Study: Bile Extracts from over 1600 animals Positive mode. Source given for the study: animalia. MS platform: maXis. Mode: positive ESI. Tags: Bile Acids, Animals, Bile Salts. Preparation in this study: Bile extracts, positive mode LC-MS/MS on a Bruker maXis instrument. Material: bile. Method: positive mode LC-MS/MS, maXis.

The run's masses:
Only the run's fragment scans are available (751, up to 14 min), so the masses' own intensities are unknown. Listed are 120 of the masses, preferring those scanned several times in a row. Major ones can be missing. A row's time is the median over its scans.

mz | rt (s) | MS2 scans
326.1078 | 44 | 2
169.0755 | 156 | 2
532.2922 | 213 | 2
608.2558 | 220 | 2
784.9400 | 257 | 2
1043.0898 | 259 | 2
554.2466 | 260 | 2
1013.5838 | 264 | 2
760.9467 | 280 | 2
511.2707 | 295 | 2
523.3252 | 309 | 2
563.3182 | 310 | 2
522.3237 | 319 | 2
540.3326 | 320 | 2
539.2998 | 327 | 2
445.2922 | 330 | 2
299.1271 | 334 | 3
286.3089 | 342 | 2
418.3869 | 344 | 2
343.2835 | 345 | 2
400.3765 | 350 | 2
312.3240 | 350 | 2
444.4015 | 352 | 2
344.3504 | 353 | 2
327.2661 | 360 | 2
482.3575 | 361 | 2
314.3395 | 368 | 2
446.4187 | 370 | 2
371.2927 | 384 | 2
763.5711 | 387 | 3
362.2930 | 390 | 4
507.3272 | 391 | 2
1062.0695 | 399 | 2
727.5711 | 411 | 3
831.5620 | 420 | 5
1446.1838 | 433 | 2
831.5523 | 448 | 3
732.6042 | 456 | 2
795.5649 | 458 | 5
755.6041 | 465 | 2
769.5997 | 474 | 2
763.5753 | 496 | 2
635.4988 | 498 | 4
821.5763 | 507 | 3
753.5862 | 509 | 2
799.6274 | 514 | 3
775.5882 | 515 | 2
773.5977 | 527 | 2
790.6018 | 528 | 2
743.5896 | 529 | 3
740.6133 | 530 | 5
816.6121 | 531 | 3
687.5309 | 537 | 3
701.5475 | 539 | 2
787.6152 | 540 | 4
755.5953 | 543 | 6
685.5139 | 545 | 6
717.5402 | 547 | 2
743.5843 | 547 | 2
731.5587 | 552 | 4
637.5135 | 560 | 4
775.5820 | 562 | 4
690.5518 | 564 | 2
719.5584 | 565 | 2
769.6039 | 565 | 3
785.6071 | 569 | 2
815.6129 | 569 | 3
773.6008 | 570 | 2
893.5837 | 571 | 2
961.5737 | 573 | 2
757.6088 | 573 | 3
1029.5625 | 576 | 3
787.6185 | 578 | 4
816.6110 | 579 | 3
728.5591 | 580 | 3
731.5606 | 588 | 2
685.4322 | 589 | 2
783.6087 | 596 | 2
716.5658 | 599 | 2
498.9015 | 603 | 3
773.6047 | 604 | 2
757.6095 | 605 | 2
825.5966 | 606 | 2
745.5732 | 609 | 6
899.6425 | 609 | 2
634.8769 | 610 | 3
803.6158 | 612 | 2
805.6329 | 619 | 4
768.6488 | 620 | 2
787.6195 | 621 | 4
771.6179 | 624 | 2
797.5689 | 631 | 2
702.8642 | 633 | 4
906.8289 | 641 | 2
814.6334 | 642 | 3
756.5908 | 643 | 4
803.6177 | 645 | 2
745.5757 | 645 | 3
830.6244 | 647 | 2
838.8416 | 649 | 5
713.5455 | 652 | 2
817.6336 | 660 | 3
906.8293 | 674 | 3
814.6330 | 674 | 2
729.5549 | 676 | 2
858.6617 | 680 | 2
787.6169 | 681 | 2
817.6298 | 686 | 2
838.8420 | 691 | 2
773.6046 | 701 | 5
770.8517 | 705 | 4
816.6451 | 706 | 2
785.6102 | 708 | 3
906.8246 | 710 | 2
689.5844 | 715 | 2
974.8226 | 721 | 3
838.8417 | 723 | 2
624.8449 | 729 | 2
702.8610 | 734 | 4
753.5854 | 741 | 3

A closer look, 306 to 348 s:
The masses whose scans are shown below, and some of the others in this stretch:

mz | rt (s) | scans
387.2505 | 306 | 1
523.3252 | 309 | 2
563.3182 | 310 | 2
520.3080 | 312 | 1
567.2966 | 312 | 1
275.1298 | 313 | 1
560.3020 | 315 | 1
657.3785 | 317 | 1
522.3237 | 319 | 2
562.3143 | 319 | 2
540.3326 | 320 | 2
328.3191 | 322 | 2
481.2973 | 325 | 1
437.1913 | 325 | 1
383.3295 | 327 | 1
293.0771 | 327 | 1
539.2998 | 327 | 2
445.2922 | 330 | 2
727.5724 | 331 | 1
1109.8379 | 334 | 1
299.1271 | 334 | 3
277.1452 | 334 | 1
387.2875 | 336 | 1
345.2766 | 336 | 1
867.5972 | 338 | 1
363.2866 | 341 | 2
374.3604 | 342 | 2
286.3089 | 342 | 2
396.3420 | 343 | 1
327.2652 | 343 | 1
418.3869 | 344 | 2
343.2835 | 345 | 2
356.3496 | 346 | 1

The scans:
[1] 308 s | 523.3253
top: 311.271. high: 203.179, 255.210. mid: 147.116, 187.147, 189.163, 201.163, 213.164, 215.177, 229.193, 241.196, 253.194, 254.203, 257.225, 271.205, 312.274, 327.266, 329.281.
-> The ion is C29H47O8+. (p = 0.92). Class: Steroids and steroid derivatives.
Peak assignments:
147.116 C11H15+
187.147 C14H19+
189.163 C14H21+
201.163 C15H21+
203.179 C15H23+
213.164 C16H21+
215.177 C16H23+
229.193 C17H25+
241.196 C18H25+
253.194 C19H25+
255.210 C19H27+
257.225 C19H29+
271.205 C19H27O+
311.271 C23H35+
327.266 C23H35O+ (C6H12O7 lost)
329.281 C23H37O+ (C6H10O7 lost)

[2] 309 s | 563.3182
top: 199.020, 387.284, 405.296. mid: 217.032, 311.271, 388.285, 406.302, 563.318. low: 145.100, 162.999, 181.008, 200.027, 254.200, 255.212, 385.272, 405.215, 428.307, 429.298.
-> Level 3: related to the [M+Na]+ ion of 23-carboxy-7-hydroxy-24-norcholan-3-yl b-D-glucopyranosiduronic acid, CC(CCC(=O)O)C1CCC2C3C(O)CC4CC(OC5OC(C(=O)O)C(O)C(O)C5O)CCC4(C)C3CCC12C, with -CO (-27.9949 Da). (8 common, 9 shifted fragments) Likely C29H48O9, observed as [M+Na]+. Treat the relationship as a lead only.
Peak assignments:
162.999 C6H4NaO4+
387.284 C23H40NaO3+ (C6H8O6 lost)
563.318 C29H48NaO9+ (precursor)

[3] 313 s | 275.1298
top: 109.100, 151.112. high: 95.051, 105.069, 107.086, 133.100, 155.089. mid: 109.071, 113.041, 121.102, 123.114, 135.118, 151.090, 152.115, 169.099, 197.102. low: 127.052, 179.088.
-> Best ion formula, uncertain: C13H23O4S+. (p = 0.56).
Peak assignments:
105.069 C8H9+
107.086 C8H11+ (C5H12O4S lost)
109.100 C8H13+ (C5H10O4S lost)
113.041 C6H9S+ (C7H14O4 lost)
121.102 C9H13+ (C4H10O4S lost)
127.052 C10H7+
133.100 C10H13+
135.118 C10H15+ (C3H8O4S lost)
151.112 C10H15O+ (C3H8O3S lost)
155.089 C9H15S+ (C4H8O4 lost)
169.099 C13H13+
179.088 C11H15S+
Chance of each structure for C13H22O4S [M+H]+:
0.44 CC(C)OS(=O)(=O)CC12CCC(CC1=O)C2(C)C
0.56 none of these

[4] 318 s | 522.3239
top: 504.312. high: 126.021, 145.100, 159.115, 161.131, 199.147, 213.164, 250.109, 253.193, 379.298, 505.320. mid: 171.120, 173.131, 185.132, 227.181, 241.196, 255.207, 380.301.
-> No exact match. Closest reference: (((3a,7a,14a)-3,7,14-trihydroxy-24-oxocholan-24-yl)amino)ethanesulfonic acid, CC(CCC(=O)NCCS(=O)(=O)O)C1CCC2(O)C3C(O)CC4CC(O)CCC4(C)C3CCC12C ([M+H-2H2O]+ 480.2778), shifted by +42.0470 (+C3H6). (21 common, 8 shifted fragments) Ion formula C29H48NO5S+. The scaffold is a hypothesis.
Peak assignments:
126.021 C2H8NO3S+
145.100 C11H13+
159.115 C12H15+
161.131 C12H17+
171.120 C10H19S+
173.131 C13H17+
185.132 C14H17+
199.147 C15H19+
213.164 C16H21+
253.193 C19H25+
504.312 C29H46NO4S+ (H2O lost)

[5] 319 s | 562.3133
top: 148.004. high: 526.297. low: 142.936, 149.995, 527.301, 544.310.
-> Likely formula C29H49NO6S ([M+Na]+, ion C29H49NNaO6S+). (p = 0.84). Class: Steroids and steroid derivatives.
Peak assignments:
544.310 C29H47NNaO5S+ (H2O lost)

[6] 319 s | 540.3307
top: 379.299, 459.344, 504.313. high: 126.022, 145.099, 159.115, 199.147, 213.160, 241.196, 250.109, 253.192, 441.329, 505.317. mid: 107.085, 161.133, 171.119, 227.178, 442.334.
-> Elutes with scan 5, and together they fit one molecule, C29H49NO6S, as [M+Na]+ there and [M+H]+ here. So this ion is probably C29H50NO6S+.
Peak assignments:
107.085 C8H11+
126.022 C2H8NO3S+
145.099 C11H13+
159.115 C12H15+
161.133 C12H17+
171.119 C10H19S+
199.147 C15H19+
227.178 C17H23+
253.192 C19H25+
459.344 C29H47O4+ (H3NO2S lost)
504.313 C29H46NO4S+ (2 H2O lost)

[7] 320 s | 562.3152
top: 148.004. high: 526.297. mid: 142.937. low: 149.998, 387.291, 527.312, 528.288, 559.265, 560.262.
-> Best ion formula, uncertain: C29H49NNaO6S+. Another ion of the same compound would help confirm this. (p = 0.58).
Peak assignments:
149.998 C5H5NNaOS+

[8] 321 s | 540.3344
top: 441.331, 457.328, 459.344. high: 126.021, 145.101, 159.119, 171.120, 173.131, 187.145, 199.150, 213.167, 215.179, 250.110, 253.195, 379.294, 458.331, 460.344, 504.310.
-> Elutes with scan 5, and the two masses fit one molecule, C29H49NO6S, as [M+Na]+ there and [M+H]+ here. So this ion is probably C29H50NO6S+.
Peak assignments:
126.021 C2H8NO3S+
145.101 C11H13+
159.119 C9H19S+
171.120 C10H19S+
173.131 C13H17+
199.150 C12H23S+
213.167 C13H25S+
215.179 C16H23+
253.195 C19H25+
441.331 C29H45O3+
457.328 C29H45O4+
459.344 C29H47O4+ (H3NO2S lost)
504.310 C29H46NO4S+ (2 H2O lost)

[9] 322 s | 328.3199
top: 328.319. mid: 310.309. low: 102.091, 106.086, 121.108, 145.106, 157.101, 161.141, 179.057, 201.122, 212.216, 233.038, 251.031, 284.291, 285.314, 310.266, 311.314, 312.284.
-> Best ion formula, uncertain: C20H42NO2+. (p = 0.76).
Peak assignments:
102.091 C5H12NO+
106.086 C4H12NO2+
285.314 C19H41O+ (HNCO lost)
310.309 C20H40NO+ (H2O lost)
328.319 C20H42NO2+ (precursor)

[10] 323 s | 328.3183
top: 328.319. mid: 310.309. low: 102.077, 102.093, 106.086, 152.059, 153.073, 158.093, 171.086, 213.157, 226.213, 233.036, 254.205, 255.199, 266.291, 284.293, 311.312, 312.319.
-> Best ion formula, uncertain: C20H42NO2+. (p = 0.76).
Peak assignments:
106.086 C4H12NO2+
284.293 C18H38NO+ (C2H4O lost)
310.309 C20H40NO+ (H2O lost)
328.319 C20H42NO2+ (precursor)

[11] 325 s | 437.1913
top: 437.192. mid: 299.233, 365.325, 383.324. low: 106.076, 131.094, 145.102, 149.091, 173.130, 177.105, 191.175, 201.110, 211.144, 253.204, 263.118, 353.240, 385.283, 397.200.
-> Best ion formula, uncertain: C24H30NaO6+. A better scan would help confirm this.

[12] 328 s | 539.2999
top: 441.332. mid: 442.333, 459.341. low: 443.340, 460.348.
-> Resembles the [M+Na]+ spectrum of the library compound (CC(CCC(CCO)OS(=O)(=O)O)C1CCC2C3C(O)CC4CC(O)CCC4(C)C3CC(O)C12C, m/z 541.2806); the precursor differs by +CH2 -O. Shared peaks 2, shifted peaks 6. Formula C27H48O7S, [M+Na]+. The scaffold is a hypothesis.
Peak assignments:
441.332 C27H46NaO3+ (H2O4S lost)
443.340 C25H47O6+ (C2HNaOS lost)
459.341 C27H48NaO4+ (SO3 lost)

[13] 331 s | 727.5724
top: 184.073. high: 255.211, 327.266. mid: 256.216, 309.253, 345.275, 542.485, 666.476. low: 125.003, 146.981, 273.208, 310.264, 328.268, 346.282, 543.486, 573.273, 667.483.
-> Likely formula C41H79N2O6P ([M+H]+, ion C41H80N2O6P+). (p = 0.76). Class: Sphingolipids.
Peak assignments:
184.073 C5H15NO4P+
255.211 C19H27+

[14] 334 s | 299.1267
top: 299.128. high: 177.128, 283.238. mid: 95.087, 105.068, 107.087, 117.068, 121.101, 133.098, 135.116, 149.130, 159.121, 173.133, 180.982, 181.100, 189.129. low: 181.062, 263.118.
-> Low-mass fragments fit 107.087 C8H11+, 95.087 C7H11+. Formula: undetermined. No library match.

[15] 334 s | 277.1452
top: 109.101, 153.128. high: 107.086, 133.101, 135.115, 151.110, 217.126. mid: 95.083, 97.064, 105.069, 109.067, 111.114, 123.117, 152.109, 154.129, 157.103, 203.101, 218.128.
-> Low-mass fragments fit 123.117 C9H15+. Tentative formulas, best first: C13H25O4S+ 0.14. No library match.

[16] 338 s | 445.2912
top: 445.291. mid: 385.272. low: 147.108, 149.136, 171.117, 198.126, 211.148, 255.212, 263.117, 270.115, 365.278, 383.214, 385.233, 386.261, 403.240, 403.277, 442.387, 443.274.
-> Best ion formula, uncertain: C25H42NaO5+. A better scan would help confirm this. (p = 0.74).
Peak assignments:
171.117 C13H15+
211.148 C16H19+
255.212 C19H27+
365.278 C24H38NaO+ (CH4O4 lost)
385.233 C22H34NaO4+ (C3H8O lost)
403.277 C23H40NaO4+ (C2H2O lost)
445.291 C25H42NaO5+ (precursor)

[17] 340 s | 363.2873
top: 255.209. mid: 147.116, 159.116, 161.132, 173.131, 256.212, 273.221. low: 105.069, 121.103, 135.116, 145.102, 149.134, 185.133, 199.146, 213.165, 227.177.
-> Best ion formula, uncertain: C23H39O3+. Some main peaks are unassigned, so the spectrum may be mixed.

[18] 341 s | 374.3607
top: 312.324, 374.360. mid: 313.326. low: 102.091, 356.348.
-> Likely 2-[hexadecyl-[2-(2-hydroxyethoxy)ethyl]amino]ethanol, CCCCCCCCCCCCCCCCN(CCO)CCOCCO or a close isomer (C22H47NO3, [M+H]+). (p = 0.72). Class: Organonitrogen compounds.
Peak assignments:
102.091 C5H12NO+
312.324 C20H42NO+ (C2H6O2 lost)
356.348 C22H46NO2+ (H2O lost)
374.360 C22H48NO3+ (precursor)

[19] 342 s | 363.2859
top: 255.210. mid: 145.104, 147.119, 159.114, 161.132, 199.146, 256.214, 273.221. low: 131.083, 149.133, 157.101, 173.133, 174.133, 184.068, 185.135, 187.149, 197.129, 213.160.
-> Best ion formula, uncertain: C23H39O3+. Another ion of the same compound would help confirm this. Some main peaks are unassigned, so the spectrum may be mixed.

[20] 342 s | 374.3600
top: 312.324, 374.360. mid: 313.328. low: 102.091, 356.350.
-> Likely 2-[hexadecyl-[2-(2-hydroxyethoxy)ethyl]amino]ethanol, CCCCCCCCCCCCCCCCN(CCO)CCOCCO or a close isomer (C22H47NO3, [M+H]+). (p = 0.72). Class: Organonitrogen compounds.
Peak assignments:
102.091 C5H12NO+
312.324 C20H42NO+ (C2H6O2 lost)
356.350 C22H46NO2+ (H2O lost)
374.360 C22H48NO3+ (precursor)

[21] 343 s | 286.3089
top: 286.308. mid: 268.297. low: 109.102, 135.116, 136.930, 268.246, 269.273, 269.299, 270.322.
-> Likely formula C18H39NO ([M+H]+, ion C18H40NO+). (p = 0.97).
Peak assignments:
109.102 C8H13+
268.297 C18H38N+ (H2O lost)
286.308 C18H40NO+ (precursor)

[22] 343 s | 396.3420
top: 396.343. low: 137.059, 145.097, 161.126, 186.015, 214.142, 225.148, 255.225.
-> Comes out with scan 18, and the two masses fit one molecule, C22H47NO3, as [M+H]+ there and [M+Na]+ here. The ion is then C22H47NNaO3+.

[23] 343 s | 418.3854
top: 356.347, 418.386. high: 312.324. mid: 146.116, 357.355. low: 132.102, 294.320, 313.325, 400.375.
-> Best ion formula, uncertain: C24H52NO4+. A better scan would help confirm this.

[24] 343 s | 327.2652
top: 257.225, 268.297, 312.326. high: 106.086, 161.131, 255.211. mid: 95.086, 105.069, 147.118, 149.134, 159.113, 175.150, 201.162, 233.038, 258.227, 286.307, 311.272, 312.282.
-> Low-mass fragments fit 149.134 C11H17+, 106.086 C4H12NO2+, 95.086 C7H11+. Formula: undetermined. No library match.

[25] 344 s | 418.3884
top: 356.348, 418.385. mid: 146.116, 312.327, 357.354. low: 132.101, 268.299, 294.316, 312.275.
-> [M+H]+ of C24H51NO4; a weak lead is CCCCCCCCCCCCCCCCN(CCOCCO)CCOCCO or something close to it. (p = 0.67). Class: Organonitrogen compounds.
Peak assignments:
132.101 C6H14NO2+
146.116 C7H16NO2+
268.299 C18H38N+ (C6H14O4 lost)
312.327 C20H42NO+ (C4H10O3 lost)
356.348 C22H46NO2+ (C2H6O2 lost)
418.385 C24H52NO4+ (precursor)

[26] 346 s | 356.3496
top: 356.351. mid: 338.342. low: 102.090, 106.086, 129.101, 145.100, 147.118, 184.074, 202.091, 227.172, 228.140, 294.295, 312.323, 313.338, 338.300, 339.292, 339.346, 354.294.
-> Best ion formula, uncertain: C22H46NO2+. (p = 0.56).
Peak assignments:
102.090 C5H12NO+
106.086 C4H12NO2+
147.118 C11H15+
312.323 C20H42NO+ (C2H4O lost)
338.342 C22H44NO+ (H2O lost)
356.351 C22H46NO2+ (precursor)
Chance of each structure for C22H45NO2 [M+H]+:
0.04 N-(4-hydroxybutyl)octadecanamide, CCCCCCCCCCCCCCCCCC(=O)NCCCCO
0.03 n-oleyldiethanolamine, CCCCCCCCC=CCCCCCCCCN(CCO)CCO
0.03 6-(hexadecylamino)hexanoic acid, CCCCCCCCCCCCCCCCNCCCCCC(=O)O
0.90 none of these

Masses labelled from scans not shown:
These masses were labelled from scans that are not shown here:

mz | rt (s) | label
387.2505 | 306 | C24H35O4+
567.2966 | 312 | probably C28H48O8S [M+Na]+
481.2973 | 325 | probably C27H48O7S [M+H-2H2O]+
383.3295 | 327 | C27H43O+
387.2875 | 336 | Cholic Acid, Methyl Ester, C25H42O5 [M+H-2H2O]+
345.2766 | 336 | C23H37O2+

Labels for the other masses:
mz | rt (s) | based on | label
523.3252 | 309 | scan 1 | C29H47O8+
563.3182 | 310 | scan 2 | probably C29H48O9 [M+Na]+
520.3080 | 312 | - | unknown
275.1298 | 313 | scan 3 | tentatively C13H23O4S+
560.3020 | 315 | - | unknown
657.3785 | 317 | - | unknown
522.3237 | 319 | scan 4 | C29H48NO5S+
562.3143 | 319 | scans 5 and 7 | probably C29H49NO6S [M+Na]+
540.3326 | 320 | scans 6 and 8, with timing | probably [M+H]+ of the molecule that gives 562.3143 (C29H49NO6S)
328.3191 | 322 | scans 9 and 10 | tentatively C20H42NO2+
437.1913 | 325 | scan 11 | tentatively C24H30NaO6+
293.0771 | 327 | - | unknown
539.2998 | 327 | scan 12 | probably C27H48O7S [M+Na]+
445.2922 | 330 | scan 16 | tentatively C25H42NaO5+
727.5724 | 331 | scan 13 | probably C41H79N2O6P [M+H]+
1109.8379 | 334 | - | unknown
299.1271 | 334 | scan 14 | unknown
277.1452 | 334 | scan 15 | unknown
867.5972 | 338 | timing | probably [2M+Na]+ of the molecule that gives 387.2875 (Cholic Acid, Methyl Ester)
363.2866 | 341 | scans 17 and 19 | tentatively C23H39O3+ (the spectrum may be mixed)
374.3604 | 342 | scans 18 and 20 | likely 2-[hexadecyl-[2-(2-hydroxyethoxy)ethyl]amino]ethanol or an isomer, C22H47NO3 [M+H]+, usually a lab contaminant
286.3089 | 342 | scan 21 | probably C18H39NO [M+H]+
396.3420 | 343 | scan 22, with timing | probably [M+Na]+ of the molecule that gives 374.3604 (C22H47NO3), usually a lab contaminant
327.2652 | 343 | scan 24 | unknown
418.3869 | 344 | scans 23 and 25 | tentatively CCCCCCCCCCCCCCCCN(CCOCCO)CCOCCO or an isomer, C24H51NO4 [M+H]+, usually a lab contaminant
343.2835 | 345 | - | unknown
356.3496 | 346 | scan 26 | tentatively C22H46NO2+

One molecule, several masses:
- At 319 s, 2 masses probably come from one molecule, C29H49NO6S: 562.3143 [M+Na]+ and 540.3326 [M+H]+.
- At 336 s, 2 masses probably come from one molecule, Cholic Acid, Methyl Ester (C25H42O5): 387.2875 [M+H-2H2O]+ and 867.5972 [2M+Na]+.
- At 342 s, 2 masses probably come from one molecule, likely 2-[hexadecyl-[2-(2-hydroxyethoxy)ethyl]amino]ethanol or an isomer (C22H47NO3), usually a lab contaminant: 374.3604 [M+H]+ and 396.3420 [M+Na]+.